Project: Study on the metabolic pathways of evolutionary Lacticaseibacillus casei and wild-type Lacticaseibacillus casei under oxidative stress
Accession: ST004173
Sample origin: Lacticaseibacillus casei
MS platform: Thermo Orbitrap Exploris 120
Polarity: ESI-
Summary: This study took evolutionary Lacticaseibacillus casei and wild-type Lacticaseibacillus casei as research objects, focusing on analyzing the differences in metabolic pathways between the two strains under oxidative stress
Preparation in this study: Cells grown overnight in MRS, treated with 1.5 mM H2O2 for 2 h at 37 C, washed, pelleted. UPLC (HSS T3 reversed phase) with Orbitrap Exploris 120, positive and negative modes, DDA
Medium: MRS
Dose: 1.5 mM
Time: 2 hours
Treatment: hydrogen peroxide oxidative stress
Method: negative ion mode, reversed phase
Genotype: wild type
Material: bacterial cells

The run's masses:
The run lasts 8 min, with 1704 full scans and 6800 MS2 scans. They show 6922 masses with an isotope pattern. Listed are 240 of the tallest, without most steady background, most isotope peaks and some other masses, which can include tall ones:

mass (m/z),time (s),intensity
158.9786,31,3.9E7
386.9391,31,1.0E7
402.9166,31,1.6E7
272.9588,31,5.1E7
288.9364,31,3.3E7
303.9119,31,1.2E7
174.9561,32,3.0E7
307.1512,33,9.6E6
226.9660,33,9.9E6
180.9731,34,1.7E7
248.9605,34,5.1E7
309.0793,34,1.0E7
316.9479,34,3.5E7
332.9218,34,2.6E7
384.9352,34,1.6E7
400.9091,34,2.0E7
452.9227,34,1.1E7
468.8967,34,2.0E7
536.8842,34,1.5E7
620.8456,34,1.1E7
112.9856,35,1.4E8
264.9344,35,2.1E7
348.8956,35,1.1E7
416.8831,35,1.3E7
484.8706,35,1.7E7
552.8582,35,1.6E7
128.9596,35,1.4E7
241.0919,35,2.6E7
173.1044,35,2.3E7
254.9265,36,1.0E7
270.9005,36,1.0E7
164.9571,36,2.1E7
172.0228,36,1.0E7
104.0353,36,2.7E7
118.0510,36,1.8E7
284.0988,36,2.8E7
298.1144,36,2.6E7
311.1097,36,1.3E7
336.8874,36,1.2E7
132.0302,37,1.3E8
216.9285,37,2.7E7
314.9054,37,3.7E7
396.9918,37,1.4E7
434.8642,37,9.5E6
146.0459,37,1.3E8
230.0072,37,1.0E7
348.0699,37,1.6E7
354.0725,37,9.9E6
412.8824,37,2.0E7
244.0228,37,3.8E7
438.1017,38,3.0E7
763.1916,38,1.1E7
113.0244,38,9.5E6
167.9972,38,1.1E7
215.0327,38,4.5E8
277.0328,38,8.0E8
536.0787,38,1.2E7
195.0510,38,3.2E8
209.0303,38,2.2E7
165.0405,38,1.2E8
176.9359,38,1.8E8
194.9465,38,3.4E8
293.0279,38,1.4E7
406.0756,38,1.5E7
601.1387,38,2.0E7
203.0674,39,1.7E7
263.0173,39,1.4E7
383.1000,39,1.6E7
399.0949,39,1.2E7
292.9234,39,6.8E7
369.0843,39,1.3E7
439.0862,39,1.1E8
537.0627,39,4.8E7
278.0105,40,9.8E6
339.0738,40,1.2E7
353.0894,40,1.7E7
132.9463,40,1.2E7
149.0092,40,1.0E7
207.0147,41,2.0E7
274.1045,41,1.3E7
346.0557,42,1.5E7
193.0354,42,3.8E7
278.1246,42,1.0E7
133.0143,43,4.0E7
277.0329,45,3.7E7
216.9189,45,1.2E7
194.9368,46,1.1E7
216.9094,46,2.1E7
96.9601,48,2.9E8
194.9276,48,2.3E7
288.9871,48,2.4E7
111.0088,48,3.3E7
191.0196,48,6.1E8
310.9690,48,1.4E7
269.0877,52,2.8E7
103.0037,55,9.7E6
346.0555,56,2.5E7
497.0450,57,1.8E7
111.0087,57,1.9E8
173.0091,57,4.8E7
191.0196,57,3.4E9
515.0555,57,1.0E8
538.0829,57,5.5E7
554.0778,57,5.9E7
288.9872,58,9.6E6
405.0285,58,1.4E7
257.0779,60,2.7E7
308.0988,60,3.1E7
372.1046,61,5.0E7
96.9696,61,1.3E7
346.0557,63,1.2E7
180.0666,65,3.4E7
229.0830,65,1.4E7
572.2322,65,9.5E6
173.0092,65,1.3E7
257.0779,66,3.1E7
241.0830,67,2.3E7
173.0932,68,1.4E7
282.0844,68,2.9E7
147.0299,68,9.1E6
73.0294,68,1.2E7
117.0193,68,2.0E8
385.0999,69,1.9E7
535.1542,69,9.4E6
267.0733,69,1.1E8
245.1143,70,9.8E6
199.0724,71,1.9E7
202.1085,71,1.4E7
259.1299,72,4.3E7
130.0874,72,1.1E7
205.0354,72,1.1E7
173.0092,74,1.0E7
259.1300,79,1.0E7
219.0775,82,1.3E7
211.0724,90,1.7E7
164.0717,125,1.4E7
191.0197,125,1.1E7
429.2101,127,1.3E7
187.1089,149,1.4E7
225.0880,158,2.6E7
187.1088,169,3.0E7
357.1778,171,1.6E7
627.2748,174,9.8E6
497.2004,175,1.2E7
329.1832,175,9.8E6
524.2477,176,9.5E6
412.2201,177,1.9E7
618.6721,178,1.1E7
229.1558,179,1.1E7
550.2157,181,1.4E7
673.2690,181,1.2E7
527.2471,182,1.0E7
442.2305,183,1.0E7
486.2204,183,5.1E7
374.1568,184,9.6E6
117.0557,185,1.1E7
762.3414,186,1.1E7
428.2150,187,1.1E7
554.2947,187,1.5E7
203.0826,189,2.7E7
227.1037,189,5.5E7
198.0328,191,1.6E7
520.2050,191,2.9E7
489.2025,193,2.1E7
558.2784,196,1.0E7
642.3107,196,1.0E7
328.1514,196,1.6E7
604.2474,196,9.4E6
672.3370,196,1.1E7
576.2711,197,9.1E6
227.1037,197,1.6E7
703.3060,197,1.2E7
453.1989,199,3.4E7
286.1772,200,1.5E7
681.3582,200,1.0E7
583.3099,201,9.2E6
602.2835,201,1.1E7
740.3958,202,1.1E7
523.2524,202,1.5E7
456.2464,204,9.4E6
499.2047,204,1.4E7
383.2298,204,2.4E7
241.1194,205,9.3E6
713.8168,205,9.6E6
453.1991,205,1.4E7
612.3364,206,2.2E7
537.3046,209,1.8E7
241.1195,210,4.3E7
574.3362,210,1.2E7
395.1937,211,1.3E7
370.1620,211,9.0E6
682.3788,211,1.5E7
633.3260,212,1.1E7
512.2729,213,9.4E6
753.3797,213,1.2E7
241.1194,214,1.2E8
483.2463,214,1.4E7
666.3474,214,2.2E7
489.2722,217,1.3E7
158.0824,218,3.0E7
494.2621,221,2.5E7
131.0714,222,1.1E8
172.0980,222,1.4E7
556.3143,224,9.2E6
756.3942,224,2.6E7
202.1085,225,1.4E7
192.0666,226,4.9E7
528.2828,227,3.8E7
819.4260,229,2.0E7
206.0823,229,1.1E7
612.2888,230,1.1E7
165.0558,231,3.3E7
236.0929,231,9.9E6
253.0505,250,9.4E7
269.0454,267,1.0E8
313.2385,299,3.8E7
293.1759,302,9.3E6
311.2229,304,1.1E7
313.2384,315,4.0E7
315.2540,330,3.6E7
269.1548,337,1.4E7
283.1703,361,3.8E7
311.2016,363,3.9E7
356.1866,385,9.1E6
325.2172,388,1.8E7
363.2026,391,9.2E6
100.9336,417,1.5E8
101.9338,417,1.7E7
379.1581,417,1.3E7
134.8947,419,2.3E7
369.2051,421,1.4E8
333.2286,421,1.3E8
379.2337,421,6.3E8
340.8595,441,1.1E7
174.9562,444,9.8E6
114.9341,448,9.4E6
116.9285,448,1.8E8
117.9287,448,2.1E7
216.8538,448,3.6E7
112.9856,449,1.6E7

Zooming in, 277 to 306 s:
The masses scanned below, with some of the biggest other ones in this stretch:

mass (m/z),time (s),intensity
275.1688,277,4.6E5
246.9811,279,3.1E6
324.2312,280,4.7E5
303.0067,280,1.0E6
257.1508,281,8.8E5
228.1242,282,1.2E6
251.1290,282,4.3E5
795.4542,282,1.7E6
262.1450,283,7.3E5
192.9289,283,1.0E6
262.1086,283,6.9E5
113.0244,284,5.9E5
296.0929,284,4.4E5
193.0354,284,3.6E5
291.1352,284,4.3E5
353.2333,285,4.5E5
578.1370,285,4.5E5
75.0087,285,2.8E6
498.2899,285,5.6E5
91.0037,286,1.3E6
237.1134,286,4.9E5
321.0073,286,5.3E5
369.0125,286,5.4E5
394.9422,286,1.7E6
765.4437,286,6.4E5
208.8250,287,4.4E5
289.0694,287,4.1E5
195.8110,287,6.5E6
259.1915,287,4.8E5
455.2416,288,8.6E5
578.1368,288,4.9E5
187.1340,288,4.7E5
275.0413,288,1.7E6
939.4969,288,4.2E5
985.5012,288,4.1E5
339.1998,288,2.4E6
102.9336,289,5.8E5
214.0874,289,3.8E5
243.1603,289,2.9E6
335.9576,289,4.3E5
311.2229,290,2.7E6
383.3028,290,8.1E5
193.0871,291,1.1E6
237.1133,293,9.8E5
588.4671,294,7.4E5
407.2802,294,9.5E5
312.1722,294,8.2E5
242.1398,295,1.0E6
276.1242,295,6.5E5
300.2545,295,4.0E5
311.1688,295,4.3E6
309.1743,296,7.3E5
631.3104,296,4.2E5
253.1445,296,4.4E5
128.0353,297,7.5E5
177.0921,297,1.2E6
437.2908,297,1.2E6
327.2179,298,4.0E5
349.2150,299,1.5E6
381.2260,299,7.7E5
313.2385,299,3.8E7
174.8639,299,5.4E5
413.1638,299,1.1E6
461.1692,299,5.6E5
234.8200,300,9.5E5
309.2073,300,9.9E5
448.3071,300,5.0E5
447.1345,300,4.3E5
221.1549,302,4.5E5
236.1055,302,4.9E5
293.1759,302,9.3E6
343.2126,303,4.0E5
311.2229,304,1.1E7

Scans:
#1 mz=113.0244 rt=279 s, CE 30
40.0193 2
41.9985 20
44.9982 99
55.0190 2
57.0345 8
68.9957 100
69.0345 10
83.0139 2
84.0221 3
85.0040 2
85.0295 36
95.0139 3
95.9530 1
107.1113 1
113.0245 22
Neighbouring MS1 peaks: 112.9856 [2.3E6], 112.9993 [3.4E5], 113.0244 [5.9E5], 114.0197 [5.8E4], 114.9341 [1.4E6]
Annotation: Composition C5H5O3-; not identified further. May be an in-source fragment. Confidence 0.97. The spectrum may be mixed.
Peak formulas, by exact mass:
  113.0245: precursor
  85.0295: C4H5O2- loss of CO
  69.0345: C4H5O- loss of CO2
  57.0345: C3H5O- loss of C2O2
  44.9982: CHO2- loss of C4H4O

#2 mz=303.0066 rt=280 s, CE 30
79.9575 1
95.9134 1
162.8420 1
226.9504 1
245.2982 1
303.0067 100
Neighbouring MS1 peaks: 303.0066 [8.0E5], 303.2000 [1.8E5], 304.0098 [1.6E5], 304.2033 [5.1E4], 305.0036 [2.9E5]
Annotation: Likely inorganic or metal-containing ion. Confidence 0.65.

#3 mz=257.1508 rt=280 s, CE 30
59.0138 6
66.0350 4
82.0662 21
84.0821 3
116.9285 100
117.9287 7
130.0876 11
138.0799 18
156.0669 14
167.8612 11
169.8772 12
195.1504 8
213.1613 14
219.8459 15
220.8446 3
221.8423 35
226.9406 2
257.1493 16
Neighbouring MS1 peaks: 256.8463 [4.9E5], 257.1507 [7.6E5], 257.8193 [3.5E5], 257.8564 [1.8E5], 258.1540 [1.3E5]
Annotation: Best ion formula, uncertain: C12H21N2O4-. Some main peaks are unassigned, so the spectrum may be mixed. The spectrum may be mixed.

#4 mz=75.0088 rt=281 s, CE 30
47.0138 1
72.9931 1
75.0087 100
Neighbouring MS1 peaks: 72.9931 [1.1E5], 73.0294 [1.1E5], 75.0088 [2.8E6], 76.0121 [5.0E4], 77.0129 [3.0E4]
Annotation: Composition C2H3O3-; not identified further. May be an in-source fragment.

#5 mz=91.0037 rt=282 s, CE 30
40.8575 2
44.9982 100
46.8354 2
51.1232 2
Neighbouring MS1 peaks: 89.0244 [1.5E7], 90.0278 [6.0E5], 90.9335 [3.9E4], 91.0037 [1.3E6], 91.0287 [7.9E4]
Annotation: Composition C2H3O4-; not identified further. A better scan would help confirm this. Confidence 0.96.
Peak formulas, by exact mass:
  44.9982: CHO2- loss of CH2O2

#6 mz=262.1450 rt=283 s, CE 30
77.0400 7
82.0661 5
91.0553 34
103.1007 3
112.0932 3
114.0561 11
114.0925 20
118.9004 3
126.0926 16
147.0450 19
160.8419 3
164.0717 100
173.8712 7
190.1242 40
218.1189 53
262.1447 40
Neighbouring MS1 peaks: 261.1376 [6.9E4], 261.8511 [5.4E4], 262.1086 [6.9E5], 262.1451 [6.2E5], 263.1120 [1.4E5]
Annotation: Likely Phe-C6:0, CCCCCC(=O)NC(Cc1ccccc1)C(=O)O or a close isomer (C15H21NO3, [M-H]-). Confidence 0.85. Likely class: Carboxylic acids and derivatives. The spectrum may be mixed.
Chance of each structure for C15H21NO3 [M-H]-:
  Phe-C6:0, CCCCCC(=O)NC(Cc1ccccc1)C(=O)O 0.48
  2-(4-methylpentanoylamino)-3-phenylpropanoic acid, CC(C)CCC(=O)NC(Cc1ccccc1)C(=O)O 0.05
  none of these 0.47
Peak formulas, by exact mass:
  262.1447: precursor
  218.1189: C13H16NO2- loss of C2H4O
  190.1242: C12H16NO- loss of C3H4O2
  164.0717: C9H10NO2- loss of C6H10O
  147.0450: C9H7O2-
  126.0926: C7H12NO-
  114.0925: C6H12NO-
  114.0561: C5H8NO2-
  91.0553: C7H7-
  82.0661: C5H8N-
  77.0400: C6H5-

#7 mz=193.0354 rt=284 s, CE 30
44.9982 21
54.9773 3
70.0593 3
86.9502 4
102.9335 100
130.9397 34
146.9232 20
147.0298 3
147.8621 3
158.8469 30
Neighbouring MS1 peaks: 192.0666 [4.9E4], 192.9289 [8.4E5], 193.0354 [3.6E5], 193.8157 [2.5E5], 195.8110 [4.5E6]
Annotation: Best ion formula, uncertain: C6H9O7-. This spectrum alone may not be enough to confirm it. Some main peaks are unassigned, so the spectrum may be mixed. The spectrum may be mixed.

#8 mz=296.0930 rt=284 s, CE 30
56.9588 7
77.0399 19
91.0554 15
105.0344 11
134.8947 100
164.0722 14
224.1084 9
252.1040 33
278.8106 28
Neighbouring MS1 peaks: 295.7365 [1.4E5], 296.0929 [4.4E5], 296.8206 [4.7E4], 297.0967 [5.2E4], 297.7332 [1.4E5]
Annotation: Ion C17H14NO4-, likely [M-H]- of C17H15NO4; structure open. Some main peaks are unassigned, so the spectrum may be mixed.

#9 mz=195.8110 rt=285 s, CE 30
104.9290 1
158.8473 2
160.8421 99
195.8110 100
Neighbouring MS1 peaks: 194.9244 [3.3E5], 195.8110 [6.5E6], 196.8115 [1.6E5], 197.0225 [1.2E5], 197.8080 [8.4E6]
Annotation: Likely inorganic or metal-containing ion. A better scan would help confirm this. Confidence 0.76.

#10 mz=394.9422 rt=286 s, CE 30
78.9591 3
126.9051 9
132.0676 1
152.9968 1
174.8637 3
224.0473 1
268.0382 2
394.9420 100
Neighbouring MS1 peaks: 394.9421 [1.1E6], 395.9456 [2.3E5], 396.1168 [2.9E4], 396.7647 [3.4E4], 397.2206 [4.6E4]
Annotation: Likely inorganic or metal-containing ion. Confidence 0.80.

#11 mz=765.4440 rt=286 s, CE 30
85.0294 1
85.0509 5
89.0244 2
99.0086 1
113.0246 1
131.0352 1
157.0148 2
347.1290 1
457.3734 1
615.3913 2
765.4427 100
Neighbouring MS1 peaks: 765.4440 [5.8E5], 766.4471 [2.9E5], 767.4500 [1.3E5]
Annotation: Composition C41H65O13-; not identified further. Confidence 0.98.
Peak formulas, by exact mass:
  765.4427: precursor
  615.3913: C36H55O8-
  347.1290: C22H19O4-
  157.0148: C6H5O5-
  131.0352: C5H7O4-
  113.0246: C5H5O3-
  99.0086: C4H3O3-
  89.0244: C3H5O3-
  85.0294: C4H5O2-

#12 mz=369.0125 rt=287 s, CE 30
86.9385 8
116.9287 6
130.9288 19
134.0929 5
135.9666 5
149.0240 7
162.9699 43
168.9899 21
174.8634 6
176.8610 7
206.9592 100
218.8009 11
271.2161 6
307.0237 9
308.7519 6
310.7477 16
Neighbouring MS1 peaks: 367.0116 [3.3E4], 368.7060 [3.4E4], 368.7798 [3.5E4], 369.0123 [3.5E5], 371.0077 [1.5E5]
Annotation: Likely inorganic or metal-containing ion. Confidence 0.65.

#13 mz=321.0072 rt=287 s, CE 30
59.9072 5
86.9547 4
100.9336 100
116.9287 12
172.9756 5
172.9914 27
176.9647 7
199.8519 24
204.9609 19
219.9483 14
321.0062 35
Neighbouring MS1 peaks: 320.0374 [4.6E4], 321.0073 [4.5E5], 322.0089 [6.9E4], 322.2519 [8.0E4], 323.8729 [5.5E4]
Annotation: Likely inorganic or metal-containing ion. Confidence 0.80.

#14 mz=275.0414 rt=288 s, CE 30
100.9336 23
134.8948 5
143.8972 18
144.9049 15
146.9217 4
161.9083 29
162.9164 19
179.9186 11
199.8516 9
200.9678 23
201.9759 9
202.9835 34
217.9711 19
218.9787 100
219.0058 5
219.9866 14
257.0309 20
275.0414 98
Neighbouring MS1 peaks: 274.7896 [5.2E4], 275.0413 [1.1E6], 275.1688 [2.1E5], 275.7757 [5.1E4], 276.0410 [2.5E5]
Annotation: Likely inorganic or metal-containing ion. Confidence 0.80.

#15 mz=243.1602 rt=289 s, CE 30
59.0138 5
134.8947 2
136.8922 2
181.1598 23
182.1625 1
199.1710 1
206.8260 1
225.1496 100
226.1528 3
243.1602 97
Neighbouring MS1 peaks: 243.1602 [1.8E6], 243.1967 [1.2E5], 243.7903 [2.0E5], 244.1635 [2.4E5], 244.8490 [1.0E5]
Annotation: Likely Brassylic acid, O=C(O)CCCCCCCCCCCC(=O)O or a close isomer (C13H24O4, [M-H]-). Confidence 0.86. Likely class: Fatty Acyls.
Peak formulas, by exact mass:
  243.1602: precursor
  225.1496: C13H21O3- loss of H2O
  181.1598: C12H21O- loss of CH2O3
  59.0138: C2H3O2-

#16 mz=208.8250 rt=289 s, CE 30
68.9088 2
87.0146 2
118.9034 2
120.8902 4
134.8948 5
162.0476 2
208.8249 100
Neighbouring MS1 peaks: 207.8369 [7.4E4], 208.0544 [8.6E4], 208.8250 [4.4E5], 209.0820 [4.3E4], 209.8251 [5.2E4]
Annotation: Likely inorganic or metal-containing ion. A better scan would help confirm this. Confidence 0.78.

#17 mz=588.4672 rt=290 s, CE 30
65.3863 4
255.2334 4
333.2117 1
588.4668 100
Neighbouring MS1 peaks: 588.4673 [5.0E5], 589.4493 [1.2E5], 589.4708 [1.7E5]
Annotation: Best ion formula, uncertain: C33H66NO5S-.

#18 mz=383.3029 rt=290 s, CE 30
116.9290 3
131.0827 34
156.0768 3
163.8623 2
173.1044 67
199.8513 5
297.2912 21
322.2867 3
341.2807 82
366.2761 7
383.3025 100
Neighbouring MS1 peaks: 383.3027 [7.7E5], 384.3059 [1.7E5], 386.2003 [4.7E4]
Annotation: [M-H]- of C20H40N4O3; a weak lead is C14:0 N-Acyl Arginine, CCCCCCCCCCCCCC(=O)NC(CCCN=C(N)N)C(=O)O or something close to it. Confidence 0.50. Likely class: Carboxylic acids and derivatives.
Chance of each structure for C20H40N4O3 [M-H]-:
  C14:0 N-Acyl Arginine, CCCCCCCCCCCCCC(=O)NC(CCCN=C(N)N)C(=O)O 0.17
  2-amino-5-[carbamimidoyl(tetradecanoyl)amino]pentanoic acid, CCCCCCCCCCCCCC(=O)N(CCCC(N)C(=O)O)C(=N)N 0.04
  none of these 0.79
Peak formulas, by exact mass:
  383.3025: precursor
  366.2761: C20H36N3O3- loss of NH3
  341.2807: C19H37N2O3- loss of CH2N2
  322.2867: C19H36N3O- loss of CH3NO2
  297.2912: C18H37N2O- loss of C2H2N2O2
  173.1044: C6H13N4O2-
  131.0827: C5H11N2O2-

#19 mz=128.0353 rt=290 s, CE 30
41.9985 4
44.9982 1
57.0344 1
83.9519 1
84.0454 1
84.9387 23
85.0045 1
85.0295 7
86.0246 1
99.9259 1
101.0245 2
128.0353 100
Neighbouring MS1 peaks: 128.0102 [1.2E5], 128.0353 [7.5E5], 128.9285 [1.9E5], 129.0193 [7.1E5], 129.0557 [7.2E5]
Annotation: Composition C5H6NO3-; not identified further.

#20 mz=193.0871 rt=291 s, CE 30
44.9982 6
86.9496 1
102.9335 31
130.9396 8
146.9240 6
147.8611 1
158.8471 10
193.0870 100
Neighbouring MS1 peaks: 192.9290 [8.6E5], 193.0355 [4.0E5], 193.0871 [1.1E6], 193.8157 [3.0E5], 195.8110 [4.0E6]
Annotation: Likely inorganic or metal-containing ion. Confidence 0.80. The spectrum may be mixed.

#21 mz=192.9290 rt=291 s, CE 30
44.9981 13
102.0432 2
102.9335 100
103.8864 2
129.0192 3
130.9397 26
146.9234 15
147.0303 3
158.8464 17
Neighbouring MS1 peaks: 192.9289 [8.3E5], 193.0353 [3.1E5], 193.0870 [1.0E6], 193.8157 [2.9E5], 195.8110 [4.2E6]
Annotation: Likely inorganic or metal-containing ion. Confidence 0.80. The spectrum may be mixed.

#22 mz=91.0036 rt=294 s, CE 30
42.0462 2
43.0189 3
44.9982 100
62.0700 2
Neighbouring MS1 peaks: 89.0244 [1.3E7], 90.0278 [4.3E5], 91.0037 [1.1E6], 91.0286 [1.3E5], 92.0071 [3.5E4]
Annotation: Composition C2H3O4-; not identified further. Confidence 0.94.
Peak formulas, by exact mass:
  44.9982: CHO2- loss of CH2O2

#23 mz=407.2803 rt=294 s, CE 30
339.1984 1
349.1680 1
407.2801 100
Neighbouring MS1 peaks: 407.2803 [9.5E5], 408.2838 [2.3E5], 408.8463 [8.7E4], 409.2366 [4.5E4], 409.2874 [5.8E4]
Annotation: Best ion formula, uncertain: C24H39O5-. A better scan would help confirm this.

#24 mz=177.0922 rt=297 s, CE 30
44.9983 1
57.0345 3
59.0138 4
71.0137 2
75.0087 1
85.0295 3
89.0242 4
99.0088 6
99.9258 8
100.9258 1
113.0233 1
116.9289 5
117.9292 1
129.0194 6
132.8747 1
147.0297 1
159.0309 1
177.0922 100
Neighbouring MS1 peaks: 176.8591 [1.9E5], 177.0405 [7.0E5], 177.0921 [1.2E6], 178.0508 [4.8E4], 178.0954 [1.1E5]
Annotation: Ion C11H13O2-, likely [M-H]- of C11H14O2; structure open.

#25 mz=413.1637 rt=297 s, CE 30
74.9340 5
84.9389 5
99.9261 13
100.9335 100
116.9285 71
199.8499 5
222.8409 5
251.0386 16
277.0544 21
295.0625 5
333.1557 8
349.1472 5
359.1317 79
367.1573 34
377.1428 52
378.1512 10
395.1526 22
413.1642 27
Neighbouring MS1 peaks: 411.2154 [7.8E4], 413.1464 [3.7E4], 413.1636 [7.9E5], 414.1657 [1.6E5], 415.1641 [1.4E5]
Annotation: Mass differences fit H2O to 395.1526, 2 H2O to 377.1428, CH2O2 to 367.1573, 3 H2O to 359.1317. No confident formula. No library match.

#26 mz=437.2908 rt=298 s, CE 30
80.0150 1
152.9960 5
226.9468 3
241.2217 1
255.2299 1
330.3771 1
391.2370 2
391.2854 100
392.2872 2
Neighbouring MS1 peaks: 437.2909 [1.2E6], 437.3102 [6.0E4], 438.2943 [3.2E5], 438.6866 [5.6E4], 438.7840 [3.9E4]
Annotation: Mass differences fit CH2O2 to 391.2854. Formula candidates: C25H41O6-, score 0.80. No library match.

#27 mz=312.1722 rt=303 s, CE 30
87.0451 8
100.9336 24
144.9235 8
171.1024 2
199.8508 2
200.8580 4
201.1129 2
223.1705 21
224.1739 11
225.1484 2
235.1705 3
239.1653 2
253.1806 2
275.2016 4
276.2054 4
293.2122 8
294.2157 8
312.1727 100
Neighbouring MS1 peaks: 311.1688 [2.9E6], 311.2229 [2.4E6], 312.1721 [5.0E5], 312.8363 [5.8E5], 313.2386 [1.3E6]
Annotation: By mass alone: 87.0451 C4H7O2-. No confident formula. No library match. The spectrum may be mixed.

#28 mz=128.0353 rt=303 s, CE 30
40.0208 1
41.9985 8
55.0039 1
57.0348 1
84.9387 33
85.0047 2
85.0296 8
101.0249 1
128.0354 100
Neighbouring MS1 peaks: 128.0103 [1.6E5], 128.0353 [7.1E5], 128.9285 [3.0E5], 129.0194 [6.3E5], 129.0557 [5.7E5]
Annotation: Composition C5H6NO3-; not identified further.

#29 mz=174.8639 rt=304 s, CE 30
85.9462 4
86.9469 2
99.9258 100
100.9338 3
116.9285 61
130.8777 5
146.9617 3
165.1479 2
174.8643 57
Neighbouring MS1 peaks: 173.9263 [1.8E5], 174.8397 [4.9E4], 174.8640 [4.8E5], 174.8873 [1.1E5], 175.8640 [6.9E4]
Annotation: Likely inorganic or metal-containing ion. Confidence 0.80.

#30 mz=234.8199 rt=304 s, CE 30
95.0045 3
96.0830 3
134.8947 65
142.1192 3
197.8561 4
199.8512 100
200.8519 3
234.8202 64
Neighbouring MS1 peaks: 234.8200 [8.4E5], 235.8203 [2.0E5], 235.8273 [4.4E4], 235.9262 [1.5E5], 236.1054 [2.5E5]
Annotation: Likely inorganic or metal-containing ion. Confidence 0.80.

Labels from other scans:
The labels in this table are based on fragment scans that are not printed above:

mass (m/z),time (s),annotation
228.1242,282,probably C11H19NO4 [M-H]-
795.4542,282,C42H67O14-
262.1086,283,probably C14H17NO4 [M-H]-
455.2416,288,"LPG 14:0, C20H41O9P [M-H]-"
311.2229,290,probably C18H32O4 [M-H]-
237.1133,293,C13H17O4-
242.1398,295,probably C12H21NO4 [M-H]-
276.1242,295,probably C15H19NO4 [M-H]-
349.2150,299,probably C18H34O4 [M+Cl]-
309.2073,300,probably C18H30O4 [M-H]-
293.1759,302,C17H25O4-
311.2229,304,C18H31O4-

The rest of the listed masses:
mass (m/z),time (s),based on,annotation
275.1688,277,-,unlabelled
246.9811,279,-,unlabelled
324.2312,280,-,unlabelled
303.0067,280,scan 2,probably an inorganic or metal-containing ion
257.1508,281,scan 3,tentatively C12H21N2O4- (the spectrum may be mixed)
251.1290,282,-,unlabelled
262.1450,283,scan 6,"likely Phe-C6:0 or an isomer, C15H21NO3 [M-H]- (the spectrum may be mixed)"
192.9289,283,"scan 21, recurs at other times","probably an inorganic or metal-containing ion (perhaps background, or a peak's tail)"
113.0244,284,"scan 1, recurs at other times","C5H5O3- (the spectrum may be mixed) (perhaps background, or a peak's tail)"
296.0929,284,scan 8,probably C17H15NO4 [M-H]- (the spectrum may be mixed)
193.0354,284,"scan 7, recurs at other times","tentatively C6H9O7- (the spectrum may be mixed) (perhaps background, or a peak's tail)"
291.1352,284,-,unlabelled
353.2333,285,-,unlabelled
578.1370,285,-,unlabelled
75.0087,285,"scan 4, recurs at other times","probably C2H3O3- (perhaps background, or a peak's tail)"
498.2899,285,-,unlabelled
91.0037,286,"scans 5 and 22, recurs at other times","probably C2H3O4- (perhaps background, or a peak's tail)"
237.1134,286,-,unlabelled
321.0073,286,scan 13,probably an inorganic or metal-containing ion
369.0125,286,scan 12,probably an inorganic or metal-containing ion
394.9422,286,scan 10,probably an inorganic or metal-containing ion
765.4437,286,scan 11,C41H65O13-
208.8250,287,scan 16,probably an inorganic or metal-containing ion
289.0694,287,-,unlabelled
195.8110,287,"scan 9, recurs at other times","probably an inorganic or metal-containing ion (perhaps background, or a peak's tail)"
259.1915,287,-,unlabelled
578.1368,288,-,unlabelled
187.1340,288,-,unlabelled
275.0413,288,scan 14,probably an inorganic or metal-containing ion
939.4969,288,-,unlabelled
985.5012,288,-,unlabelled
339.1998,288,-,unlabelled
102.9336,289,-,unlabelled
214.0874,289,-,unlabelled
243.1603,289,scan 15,"likely Brassylic acid or an isomer, C13H24O4 [M-H]-, usually a lab contaminant"
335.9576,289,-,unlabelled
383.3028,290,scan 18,"tentatively C14:0 N-Acyl Arginine or an isomer, C20H40N4O3 [M-H]-"
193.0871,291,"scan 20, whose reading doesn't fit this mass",unlabelled
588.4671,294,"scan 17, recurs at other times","tentatively C33H66NO5S- (perhaps background, or a peak's tail)"
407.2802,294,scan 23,tentatively C24H39O5-
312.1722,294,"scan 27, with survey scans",probably an isotope peak of 311.1688
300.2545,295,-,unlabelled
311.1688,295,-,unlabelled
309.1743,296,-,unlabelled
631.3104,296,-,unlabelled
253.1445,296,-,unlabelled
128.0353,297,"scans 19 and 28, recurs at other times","probably C5H6NO3- (perhaps background, or a peak's tail)"
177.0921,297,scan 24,probably C11H14O2 [M-H]-
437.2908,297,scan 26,unlabelled
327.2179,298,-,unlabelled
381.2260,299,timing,probably [M-H+HCOONa]- of the molecule that gives 349.2150 (C18H34O4)
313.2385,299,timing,probably [M-H]- of the molecule that gives 349.2150 (C18H34O4)
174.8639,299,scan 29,probably an inorganic or metal-containing ion
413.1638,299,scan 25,unlabelled
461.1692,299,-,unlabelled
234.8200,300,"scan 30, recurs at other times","probably an inorganic or metal-containing ion (perhaps background, or a peak's tail)"
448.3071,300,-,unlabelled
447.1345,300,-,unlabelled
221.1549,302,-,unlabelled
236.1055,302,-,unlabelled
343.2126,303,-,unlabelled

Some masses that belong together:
- At 299 s, 3 masses probably come from one molecule, C18H34O4: 349.2150 [M+Cl]-, 313.2385 [M-H]- and 381.2260 [M-H+HCOONa]-.